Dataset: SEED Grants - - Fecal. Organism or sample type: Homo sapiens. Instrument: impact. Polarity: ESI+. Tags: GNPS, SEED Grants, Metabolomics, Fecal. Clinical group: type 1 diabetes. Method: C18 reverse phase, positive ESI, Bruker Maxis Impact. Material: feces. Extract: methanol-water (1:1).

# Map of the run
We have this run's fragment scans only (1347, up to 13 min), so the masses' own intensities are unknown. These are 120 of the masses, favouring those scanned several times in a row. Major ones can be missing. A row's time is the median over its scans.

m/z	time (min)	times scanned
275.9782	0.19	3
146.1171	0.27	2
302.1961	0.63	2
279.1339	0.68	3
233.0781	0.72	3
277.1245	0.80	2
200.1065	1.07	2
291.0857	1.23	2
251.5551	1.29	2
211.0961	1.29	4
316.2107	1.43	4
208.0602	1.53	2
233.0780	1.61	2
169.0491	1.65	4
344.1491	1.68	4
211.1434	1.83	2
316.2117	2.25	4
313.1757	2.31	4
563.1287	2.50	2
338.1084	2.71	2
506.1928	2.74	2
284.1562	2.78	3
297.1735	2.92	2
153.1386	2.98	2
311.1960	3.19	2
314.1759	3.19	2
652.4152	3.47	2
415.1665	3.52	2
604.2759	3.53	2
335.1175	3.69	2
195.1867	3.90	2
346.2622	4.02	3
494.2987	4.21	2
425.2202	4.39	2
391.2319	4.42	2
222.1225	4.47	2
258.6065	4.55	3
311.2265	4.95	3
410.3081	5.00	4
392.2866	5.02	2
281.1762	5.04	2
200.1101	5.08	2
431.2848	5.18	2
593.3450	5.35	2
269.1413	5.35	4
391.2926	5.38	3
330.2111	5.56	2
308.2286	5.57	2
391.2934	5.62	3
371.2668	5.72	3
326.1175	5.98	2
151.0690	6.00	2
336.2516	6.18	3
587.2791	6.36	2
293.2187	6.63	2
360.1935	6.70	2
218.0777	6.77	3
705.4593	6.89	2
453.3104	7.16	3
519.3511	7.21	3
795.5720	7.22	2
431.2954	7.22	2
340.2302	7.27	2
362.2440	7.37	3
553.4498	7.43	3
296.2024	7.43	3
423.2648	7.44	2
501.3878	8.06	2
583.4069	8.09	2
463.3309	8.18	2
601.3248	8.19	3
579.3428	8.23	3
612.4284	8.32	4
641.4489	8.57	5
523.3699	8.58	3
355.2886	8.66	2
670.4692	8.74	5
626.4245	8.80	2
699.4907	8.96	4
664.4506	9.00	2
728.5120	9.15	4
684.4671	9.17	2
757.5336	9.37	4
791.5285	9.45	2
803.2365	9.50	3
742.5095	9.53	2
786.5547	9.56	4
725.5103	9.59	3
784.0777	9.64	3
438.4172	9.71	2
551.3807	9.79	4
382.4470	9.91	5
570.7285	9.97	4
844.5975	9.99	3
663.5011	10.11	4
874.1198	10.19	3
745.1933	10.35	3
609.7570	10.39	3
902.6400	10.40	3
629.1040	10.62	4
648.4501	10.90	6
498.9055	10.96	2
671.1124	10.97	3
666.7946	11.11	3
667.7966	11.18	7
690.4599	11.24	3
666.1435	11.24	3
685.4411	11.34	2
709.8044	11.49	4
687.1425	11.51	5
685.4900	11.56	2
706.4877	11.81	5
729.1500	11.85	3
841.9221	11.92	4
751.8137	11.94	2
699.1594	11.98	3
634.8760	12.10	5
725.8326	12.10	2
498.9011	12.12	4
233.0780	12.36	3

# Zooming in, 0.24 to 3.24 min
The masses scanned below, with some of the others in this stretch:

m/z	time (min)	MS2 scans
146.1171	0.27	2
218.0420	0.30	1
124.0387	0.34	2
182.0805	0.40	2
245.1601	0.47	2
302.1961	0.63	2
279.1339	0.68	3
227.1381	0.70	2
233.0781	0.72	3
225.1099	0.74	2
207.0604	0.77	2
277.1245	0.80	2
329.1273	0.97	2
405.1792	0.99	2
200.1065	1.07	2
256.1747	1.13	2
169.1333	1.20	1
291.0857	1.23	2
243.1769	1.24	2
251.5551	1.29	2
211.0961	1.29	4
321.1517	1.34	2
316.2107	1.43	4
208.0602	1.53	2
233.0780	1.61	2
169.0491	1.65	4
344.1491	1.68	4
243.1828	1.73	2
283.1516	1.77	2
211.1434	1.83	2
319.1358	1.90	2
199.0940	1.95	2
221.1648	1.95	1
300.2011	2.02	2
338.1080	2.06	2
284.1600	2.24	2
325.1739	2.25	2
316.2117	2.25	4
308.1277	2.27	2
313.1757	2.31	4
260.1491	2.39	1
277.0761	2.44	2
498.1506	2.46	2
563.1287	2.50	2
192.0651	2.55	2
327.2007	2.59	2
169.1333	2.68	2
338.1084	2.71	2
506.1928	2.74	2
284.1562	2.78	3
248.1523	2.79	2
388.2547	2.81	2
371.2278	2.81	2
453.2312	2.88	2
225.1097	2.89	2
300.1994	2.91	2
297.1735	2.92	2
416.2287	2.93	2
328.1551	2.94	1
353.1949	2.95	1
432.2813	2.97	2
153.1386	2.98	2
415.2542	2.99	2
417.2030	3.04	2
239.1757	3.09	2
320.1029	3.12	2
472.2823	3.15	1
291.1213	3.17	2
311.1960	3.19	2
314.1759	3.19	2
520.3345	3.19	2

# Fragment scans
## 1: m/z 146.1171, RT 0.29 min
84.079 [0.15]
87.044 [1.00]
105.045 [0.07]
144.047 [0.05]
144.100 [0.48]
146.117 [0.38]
[M]+ of C7H16NO2; best candidate, uncertain: Acetylcholine, CC(=O)OCC[N+](C)(C)C.
Ranked candidates for C7H16NO2 [M]+:
Acetylcholine, CC(=O)OCC[N+](C)(C)C, p=0.56
Deoxycarnitine, C[N+](C)(C)CCCC(=O)O, p=0.09
none of these, p=0.35
Fragment ions:
146.117: C7H16NO2+ (precursor)
87.044: C4H7O2+
84.079: C5H10N+

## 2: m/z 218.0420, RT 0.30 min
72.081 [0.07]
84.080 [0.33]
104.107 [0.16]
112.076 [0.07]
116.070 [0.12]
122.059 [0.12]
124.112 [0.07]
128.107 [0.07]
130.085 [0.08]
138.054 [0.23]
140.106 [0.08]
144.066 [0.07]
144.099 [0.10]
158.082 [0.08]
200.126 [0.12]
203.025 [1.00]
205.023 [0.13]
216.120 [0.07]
Best ion formula, uncertain: C6H13KNO5+. This ion alone may not settle the call. Much of the strong signal is not assigned to this ion.

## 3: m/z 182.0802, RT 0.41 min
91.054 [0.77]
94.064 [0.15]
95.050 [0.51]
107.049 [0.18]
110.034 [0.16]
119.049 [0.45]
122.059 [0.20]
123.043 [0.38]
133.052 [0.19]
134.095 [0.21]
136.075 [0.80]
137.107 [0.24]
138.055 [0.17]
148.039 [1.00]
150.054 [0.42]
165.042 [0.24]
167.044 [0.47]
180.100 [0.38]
Best ion formula, uncertain: C9H12NO3+.
Fragment ions:
150.054: C8H8NO2+
148.039: C8H6NO2+
138.055: C7H8NO2+
136.075: C8H10NO+
123.043: C7H7O2+
122.059: C7H8NO+
119.049: C8H7O+
107.049: C7H7O+
95.050: C6H7O+
94.064: C6H8N+
91.054: C7H7+

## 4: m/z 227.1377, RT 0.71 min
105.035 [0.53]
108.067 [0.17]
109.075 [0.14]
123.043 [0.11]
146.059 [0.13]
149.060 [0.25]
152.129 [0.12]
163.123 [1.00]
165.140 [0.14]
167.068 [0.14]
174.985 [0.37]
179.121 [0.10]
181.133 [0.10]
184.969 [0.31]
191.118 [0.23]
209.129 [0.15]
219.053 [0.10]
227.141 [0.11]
Likely formula C11H18N2O3 ([M+H]+, ion C11H19N2O3+). A better scan would help confirm this.
Ranked candidates for C11H18N2O3 [M+H]+:
O=C(O)CCCCC1CCC2NC(=O)NC12, p=0.19
Mutaaspergillic acid, CC(C)Cc1ncc(C(C)(C)O)n(O)c1=O, p=0.06
none of these, p=0.75
Fragment ions:
227.141: C11H19N2O3+ (precursor)
209.129: C11H17N2O2+
191.118: C11H15N2O+
181.133: C10H17N2O+
167.068: C9H11O3+
163.123: C10H15N2+
149.060: C9H9O2+
146.059: C9H8NO+
123.043: C7H7O2+
109.075: C6H9N2+
105.035: C7H5O+

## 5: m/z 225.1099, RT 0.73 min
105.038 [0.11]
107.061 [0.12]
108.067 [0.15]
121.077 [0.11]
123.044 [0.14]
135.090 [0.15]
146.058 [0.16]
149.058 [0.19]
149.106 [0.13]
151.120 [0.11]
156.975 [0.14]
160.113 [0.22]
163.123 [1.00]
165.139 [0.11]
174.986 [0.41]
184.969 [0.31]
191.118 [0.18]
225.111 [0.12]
No confident match or formula.

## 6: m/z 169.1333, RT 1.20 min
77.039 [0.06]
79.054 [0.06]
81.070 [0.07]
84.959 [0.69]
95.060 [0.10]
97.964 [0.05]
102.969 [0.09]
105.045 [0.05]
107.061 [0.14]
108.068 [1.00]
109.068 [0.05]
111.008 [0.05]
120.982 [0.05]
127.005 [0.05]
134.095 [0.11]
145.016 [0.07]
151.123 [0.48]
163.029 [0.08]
Likely formula C9H16N2O ([M+H]+, ion C9H17N2O+).
Fragment ions:
151.123: C9H15N2+
134.095: C9H12N+
107.061: C6H7N2+
95.060: C5H7N2+
81.070: C6H9+
79.054: C6H7+
77.039: C6H5+

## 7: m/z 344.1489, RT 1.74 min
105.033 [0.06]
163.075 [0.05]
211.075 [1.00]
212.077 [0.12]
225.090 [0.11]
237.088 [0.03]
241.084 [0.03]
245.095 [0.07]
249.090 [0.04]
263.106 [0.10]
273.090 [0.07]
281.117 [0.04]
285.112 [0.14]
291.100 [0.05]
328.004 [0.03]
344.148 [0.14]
Best ion formula, uncertain: C19H22NO5+.
Fragment ions:
344.148: C19H22NO5+ (precursor)
291.100: C19H15O3+
285.112: C17H17O4+
273.090: C19H13O2+
263.106: C18H15O2+
249.090: C17H13O2+
245.095: C18H13O+
225.090: C15H13O2+
211.075: C14H11O2+
163.075: C10H11O2+
105.033: C7H5O+

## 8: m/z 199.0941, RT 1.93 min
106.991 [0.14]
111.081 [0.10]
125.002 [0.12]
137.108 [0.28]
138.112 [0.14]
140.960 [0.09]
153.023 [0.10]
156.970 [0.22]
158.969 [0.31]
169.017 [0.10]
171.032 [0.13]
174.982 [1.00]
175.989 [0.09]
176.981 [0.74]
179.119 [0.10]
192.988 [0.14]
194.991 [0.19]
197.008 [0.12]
Unassigned.

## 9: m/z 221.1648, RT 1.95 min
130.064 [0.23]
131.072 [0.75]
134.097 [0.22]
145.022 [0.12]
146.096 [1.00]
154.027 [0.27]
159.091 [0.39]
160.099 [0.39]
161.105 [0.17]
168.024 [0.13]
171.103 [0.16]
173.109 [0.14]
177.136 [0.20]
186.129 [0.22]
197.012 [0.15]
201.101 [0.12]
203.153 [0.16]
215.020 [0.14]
Likely formula C13H20N2O ([M+H]+, ion C13H21N2O+).
Fragment ions:
203.153: C13H19N2+
186.129: C13H16N+
173.109: C11H13N2+
159.091: C10H11N2+
146.096: C10H12N+
134.097: C9H12N+

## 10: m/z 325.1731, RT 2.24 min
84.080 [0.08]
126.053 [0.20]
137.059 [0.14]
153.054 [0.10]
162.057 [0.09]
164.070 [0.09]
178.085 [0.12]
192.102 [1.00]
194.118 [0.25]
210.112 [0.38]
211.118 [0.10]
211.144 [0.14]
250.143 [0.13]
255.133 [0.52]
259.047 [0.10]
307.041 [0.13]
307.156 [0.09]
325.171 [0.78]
Probably not a sample metabolite as such: calcium adduct ion, CaC16H31NOS+.

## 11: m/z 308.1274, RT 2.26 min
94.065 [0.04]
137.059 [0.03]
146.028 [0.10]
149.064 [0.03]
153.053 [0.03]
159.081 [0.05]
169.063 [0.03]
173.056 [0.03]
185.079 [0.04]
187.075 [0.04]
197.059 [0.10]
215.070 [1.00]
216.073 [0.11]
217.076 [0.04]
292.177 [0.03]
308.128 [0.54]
Ranked ion formulas (unconfirmed): C11H22N3O5S+, score 0.26.

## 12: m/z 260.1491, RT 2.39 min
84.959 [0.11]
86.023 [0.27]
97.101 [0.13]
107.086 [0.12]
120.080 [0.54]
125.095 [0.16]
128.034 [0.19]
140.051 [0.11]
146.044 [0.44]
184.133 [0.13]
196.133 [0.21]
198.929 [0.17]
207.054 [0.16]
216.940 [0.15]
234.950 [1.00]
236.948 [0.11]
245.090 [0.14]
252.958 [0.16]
Losses from the precursor: CH2O2 + H2O to 196.133. By mass alone: 107.086 C8H11+, 97.101 C7H13+, 86.023 C3H4NO2+.

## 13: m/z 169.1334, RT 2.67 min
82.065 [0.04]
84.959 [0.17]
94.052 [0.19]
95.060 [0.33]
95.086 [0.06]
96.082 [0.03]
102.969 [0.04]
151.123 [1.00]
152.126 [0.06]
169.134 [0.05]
Ion formula C9H17N2O+; adduct and structure open.
Fragment ions:
169.134: C9H17N2O+ (precursor)
151.123: C9H15N2+
95.086: C7H11+
95.060: C5H7N2+
82.065: C5H8N+

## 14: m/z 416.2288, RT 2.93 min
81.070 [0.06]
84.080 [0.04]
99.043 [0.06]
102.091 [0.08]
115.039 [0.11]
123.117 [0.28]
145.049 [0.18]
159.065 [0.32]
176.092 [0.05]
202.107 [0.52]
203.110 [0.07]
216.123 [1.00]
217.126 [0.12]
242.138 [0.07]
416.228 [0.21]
Likely formula C20H33NO8 ([M+H]+, ion C20H34NO8+).
Ranked candidates for C20H33NO8 [M+H]+:
COC(=O)CCC(=O)OCCN1C(C)(C)CC(OC(=O)CCC(=O)O)CC1(C)C (in silico), p=0.17
none of these, p=0.83
Fragment ions:
416.228: C20H34NO8+ (precursor)
242.138: C12H20NO4+
216.123: C10H18NO4+
202.107: C9H16NO4+
176.092: C7H14NO4+
159.065: C7H11O4+
145.049: C6H9O4+
123.117: C9H15+
115.039: C5H7O3+
102.091: C5H12NO+
99.043: C5H7O2+
81.070: C6H9+

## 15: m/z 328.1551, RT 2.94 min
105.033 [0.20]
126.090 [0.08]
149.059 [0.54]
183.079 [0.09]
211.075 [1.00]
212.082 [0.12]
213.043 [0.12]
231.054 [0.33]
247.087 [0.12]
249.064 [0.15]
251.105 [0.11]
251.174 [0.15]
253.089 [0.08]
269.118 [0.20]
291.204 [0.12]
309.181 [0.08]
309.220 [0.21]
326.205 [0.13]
Likely formula C19H21NO4 ([M+H]+, ion C19H22NO4+).
Ranked candidates for C19H21NO4 [M+H]+:
6-Monoacetylmorphine, CC(=O)OC1C=CC2C3Cc4ccc(O)c5c4C2(CCN3C)C1O5, p=0.26
none of these, p=0.74
Fragment ions:
269.118: C17H17O3+
251.105: C17H15O2+
211.075: C14H11O2+
183.079: C13H11O+
149.059: C9H9O2+
126.090: C7H12NO+
105.033: C7H5O+

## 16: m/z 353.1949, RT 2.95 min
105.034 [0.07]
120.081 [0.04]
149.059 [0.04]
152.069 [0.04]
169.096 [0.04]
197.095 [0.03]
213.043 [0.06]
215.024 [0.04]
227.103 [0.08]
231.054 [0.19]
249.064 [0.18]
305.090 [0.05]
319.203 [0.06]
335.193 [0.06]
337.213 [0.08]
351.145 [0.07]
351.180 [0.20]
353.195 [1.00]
Losses from the precursor: H2S to 319.203.

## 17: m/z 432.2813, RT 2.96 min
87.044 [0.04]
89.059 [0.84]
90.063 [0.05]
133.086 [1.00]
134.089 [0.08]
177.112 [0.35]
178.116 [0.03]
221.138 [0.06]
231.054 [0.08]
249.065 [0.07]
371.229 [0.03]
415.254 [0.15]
Likely Nonaethylene glycol, OCCOCCOCCOCCOCCOCCOCCOCCOCCO (C18H38O10, [M+NH4]+). Likely class: Organooxygen compounds.
Ranked candidates for C18H38O10 [M+NH4]+:
Nonaethylene glycol, OCCOCCOCCOCCOCCOCCOCCOCCOCCO, p=0.87
none of these, p=0.13
Fragment ions:
415.254: C18H39O10+
221.138: C10H21O5+ (piece *CCOCCOCCOCCOCCO)
177.112: C8H17O4+ (piece *CCOCCOCCOCCO)
133.086: C6H13O3+ (piece *CCOCCOCCO)
89.059: C4H9O2+ (piece *CCOCCO)
87.044: C4H7O2+

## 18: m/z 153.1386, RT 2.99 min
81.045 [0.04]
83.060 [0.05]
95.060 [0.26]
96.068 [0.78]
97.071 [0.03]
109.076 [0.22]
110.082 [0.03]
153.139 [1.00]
Ion formula C9H17N2+; adduct and structure open.
Fragment ions:
153.139: C9H17N2+ (precursor)
109.076: C6H9N2+
95.060: C5H7N2+
83.060: C4H7N2+
81.045: C4H5N2+

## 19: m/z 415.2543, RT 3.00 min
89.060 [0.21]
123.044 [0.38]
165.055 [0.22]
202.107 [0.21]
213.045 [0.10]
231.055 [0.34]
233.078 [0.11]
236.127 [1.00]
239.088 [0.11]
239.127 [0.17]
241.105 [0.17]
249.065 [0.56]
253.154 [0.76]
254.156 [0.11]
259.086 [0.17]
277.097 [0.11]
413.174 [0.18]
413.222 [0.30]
Elutes with scan 17, and together they fit one molecule, C18H38O10, as [M+NH4]+ there and [M+H]+ here. The ion is then C18H39O10+.

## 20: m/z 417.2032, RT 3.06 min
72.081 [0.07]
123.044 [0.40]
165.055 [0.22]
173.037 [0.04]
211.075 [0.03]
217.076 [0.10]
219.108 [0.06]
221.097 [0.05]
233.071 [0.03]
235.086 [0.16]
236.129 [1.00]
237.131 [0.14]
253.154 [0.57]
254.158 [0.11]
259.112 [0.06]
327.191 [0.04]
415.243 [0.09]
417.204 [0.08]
Likely formula C22H28N2O6 ([M+H]+, ion C22H29N2O6+).
Ranked candidates for C22H28N2O6 [M+H]+:
O=C(CCc1ccc(O)c(O)c1)NCCCCNC(=O)CCc1ccc(O)c(O)c1 (in silico), p=0.21
O=C(CCc1ccc(O)cc1O)NCCCCNC(=O)CCc1ccc(O)cc1O, p=0.04
none of these, p=0.75
Fragment ions:
417.204: C22H29N2O6+ (precursor)
259.112: C19H15O+
253.154: C13H21N2O3+
236.129: C13H18NO3+
221.097: C16H13O+
217.076: C15H9N2+
165.055: C9H9O3+
123.044: C7H7O2+
72.081: C4H10N+

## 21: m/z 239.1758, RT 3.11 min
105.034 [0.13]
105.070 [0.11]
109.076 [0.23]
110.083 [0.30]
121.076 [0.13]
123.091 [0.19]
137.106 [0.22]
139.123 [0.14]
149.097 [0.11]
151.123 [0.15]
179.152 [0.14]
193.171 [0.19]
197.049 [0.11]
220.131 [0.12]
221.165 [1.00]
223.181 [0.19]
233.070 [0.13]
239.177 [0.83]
Best ion formula, uncertain: C13H23N2O2+.
Fragment ions:
239.177: C13H23N2O2+ (precursor)
221.165: C13H21N2O+
193.171: C12H21N2+
179.152: C11H19N2+
151.123: C9H15N2+
149.097: C10H13O+
139.123: C8H15N2+
137.106: C8H13N2+
123.091: C7H11N2+
121.076: C7H9N2+
109.076: C6H9N2+
105.070: C8H9+
105.034: C7H5O+

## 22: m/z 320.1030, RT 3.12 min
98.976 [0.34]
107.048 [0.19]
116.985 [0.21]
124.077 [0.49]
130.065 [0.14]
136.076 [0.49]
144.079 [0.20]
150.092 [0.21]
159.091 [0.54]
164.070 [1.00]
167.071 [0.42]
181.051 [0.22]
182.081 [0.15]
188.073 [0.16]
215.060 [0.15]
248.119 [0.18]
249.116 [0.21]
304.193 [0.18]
Unassigned.

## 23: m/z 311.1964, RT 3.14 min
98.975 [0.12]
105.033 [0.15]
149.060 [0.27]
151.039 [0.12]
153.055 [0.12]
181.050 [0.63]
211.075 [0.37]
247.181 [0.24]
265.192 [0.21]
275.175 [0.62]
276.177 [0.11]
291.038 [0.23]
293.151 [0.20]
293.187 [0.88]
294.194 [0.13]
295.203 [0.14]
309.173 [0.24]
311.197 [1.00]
Best ion formula, uncertain: C16H27N2O4+.
Fragment ions:
311.197: C16H27N2O4+ (precursor)
293.187: C16H25N2O3+
275.175: C16H23N2O2+
265.192: C15H25N2O2+
247.181: C15H23N2O+
181.050: C9H9O4+
153.055: C8H9O3+
151.039: C8H7O3+
149.060: C9H9O2+
105.033: C7H5O+

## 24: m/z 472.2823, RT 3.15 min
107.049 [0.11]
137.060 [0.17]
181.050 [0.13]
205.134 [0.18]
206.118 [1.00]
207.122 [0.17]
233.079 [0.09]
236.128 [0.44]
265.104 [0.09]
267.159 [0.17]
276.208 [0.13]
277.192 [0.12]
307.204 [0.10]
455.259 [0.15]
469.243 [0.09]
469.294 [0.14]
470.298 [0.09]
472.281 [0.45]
Best ion formula, uncertain: C26H38N3O5+.
Ranked candidates for C26H37N3O5 [M+H]+:
COc1cc(CCC(=O)NCCCN(CCCCN)C(=O)CCc2ccc(O)cc2)ccc1O (in silico), p=0.07
COc1cc(CCC(=O)NCCCCNCCCNC(=O)CCc2ccc(O)cc2)ccc1O (in silico), p=0.03
none of these, p=0.90
Fragment ions:
472.281: C26H38N3O5+ (precursor)
276.208: C16H26N3O+
267.159: C15H23O4+
265.104: C14H17O5+
236.128: C13H18NO3+
233.079: C13H13O4+
206.118: C12H16NO2+
205.134: C12H17N2O+
181.050: C9H9O4+
137.060: C8H9O2+
107.049: C7H7O+

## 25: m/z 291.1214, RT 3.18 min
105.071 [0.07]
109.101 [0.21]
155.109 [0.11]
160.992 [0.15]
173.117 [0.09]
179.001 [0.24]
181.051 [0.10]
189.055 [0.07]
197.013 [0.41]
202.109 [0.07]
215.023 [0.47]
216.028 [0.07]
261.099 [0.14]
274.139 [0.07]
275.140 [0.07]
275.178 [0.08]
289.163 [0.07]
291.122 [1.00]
Best ion formula, uncertain: C14H20NaO5+. A better scan would help confirm this. Much of the strong signal is not assigned to this ion.

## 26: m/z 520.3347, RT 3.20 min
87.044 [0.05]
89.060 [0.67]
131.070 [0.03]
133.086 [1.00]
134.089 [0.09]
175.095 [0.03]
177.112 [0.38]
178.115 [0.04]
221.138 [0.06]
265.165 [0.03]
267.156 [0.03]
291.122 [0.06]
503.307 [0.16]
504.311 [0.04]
[M+NH4]+ of C22H46O12. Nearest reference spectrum undecaethylene glycol, OCCOCCOCCOCCOCCOCCOCCOCCOCCOCCOCCO; the fit is partial, so an isomer is as likely.
Fragment ions:
503.307: C22H47O12+
221.138: C10H21O5+
177.112: C8H17O4+
175.095: C8H15O4+
133.086: C6H13O3+
131.070: C6H11O3+
89.060: C4H9O2+
87.044: C4H7O2+

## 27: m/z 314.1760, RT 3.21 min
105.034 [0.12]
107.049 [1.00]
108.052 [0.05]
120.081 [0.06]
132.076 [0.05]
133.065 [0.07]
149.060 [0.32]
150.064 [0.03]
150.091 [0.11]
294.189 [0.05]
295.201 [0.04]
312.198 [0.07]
Ion formula C19H24NO3+; adduct and structure open.
Fragment ions:
150.091: C9H12NO+
149.060: C9H9O2+
133.065: C9H9O+
120.081: C8H10N+
107.049: C7H7O+
105.034: C7H5O+

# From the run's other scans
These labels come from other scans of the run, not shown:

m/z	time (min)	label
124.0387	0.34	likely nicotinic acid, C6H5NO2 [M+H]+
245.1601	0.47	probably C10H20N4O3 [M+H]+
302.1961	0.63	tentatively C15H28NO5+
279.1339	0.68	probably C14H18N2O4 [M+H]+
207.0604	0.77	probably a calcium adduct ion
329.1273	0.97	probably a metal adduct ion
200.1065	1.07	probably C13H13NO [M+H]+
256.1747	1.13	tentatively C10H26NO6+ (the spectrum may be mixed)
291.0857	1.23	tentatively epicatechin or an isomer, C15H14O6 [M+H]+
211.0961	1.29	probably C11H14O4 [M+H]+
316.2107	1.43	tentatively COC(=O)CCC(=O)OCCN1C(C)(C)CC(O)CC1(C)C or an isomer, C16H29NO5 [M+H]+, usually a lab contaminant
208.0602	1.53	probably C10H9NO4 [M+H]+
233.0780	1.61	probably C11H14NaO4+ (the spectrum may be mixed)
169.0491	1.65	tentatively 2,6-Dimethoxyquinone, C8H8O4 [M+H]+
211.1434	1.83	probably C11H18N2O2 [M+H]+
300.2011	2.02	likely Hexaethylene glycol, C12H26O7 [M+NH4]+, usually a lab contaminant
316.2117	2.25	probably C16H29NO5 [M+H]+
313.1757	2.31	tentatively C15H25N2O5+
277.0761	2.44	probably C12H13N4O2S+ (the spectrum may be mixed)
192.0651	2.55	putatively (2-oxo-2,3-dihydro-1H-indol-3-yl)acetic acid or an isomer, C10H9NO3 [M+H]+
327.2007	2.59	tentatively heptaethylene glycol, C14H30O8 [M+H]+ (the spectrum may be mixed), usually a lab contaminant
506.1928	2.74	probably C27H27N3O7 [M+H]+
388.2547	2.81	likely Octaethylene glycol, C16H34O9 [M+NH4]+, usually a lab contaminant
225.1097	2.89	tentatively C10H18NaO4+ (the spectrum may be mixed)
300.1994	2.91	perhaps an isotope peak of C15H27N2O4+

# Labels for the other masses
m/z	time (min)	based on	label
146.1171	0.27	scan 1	tentatively Acetylcholine, C7H16NO2 [M]+
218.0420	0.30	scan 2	tentatively C6H13KNO5+ (the spectrum may be mixed)
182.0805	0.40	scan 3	tentatively C9H12NO3+
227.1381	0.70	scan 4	probably C11H18N2O3 [M+H]+
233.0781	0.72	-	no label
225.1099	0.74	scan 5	no label
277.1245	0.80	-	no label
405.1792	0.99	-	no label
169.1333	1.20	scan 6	probably C9H16N2O [M+H]+
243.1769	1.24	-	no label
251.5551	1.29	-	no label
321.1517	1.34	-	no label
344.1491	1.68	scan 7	tentatively C19H22NO5+
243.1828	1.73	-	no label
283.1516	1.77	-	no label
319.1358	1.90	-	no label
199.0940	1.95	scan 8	no label
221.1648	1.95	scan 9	probably C13H20N2O [M+H]+
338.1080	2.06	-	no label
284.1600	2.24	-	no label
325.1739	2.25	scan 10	probably a calcium adduct ion
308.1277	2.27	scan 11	no label
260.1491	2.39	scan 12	no label
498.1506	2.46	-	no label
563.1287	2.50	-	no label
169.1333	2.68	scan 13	C9H17N2O+
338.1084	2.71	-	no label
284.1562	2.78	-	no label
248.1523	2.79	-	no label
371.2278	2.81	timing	probably [M+H]+ of the molecule that gives 388.2547 (likely Octaethylene glycol), usually a lab contaminant
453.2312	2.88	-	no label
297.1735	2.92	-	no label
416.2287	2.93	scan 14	probably C20H33NO8 [M+H]+
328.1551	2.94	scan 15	probably C19H21NO4 [M+H]+
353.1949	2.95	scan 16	no label
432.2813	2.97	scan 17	likely Nonaethylene glycol, C18H38O10 [M+NH4]+, usually a lab contaminant
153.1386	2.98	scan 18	C9H17N2+
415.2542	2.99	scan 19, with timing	probably [M+H]+ of the molecule that gives 432.2813 (likely Nonaethylene glycol), usually a lab contaminant
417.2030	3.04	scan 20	probably C22H28N2O6 [M+H]+
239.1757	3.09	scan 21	tentatively C13H23N2O2+
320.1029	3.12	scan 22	no label
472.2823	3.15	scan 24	tentatively C26H38N3O5+
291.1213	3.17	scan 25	tentatively C14H20NaO5+ (the spectrum may be mixed)
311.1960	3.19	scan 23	tentatively C16H27N2O4+
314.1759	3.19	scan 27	C19H24NO3+
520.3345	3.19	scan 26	tentatively undecaethylene glycol or an isomer, C22H46O12 [M+NH4]+, usually a lab contaminant

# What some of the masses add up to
- At 2.81 min, 2 masses probably come from one molecule, likely Octaethylene glycol (C16H34O9), usually a lab contaminant: 388.2547 [M+NH4]+ and 371.2278 [M+H]+.
- At 2.97 min, 2 masses probably come from one molecule, likely Nonaethylene glycol (C18H38O10), usually a lab contaminant: 432.2813 [M+NH4]+ and 415.2542 [M+H]+.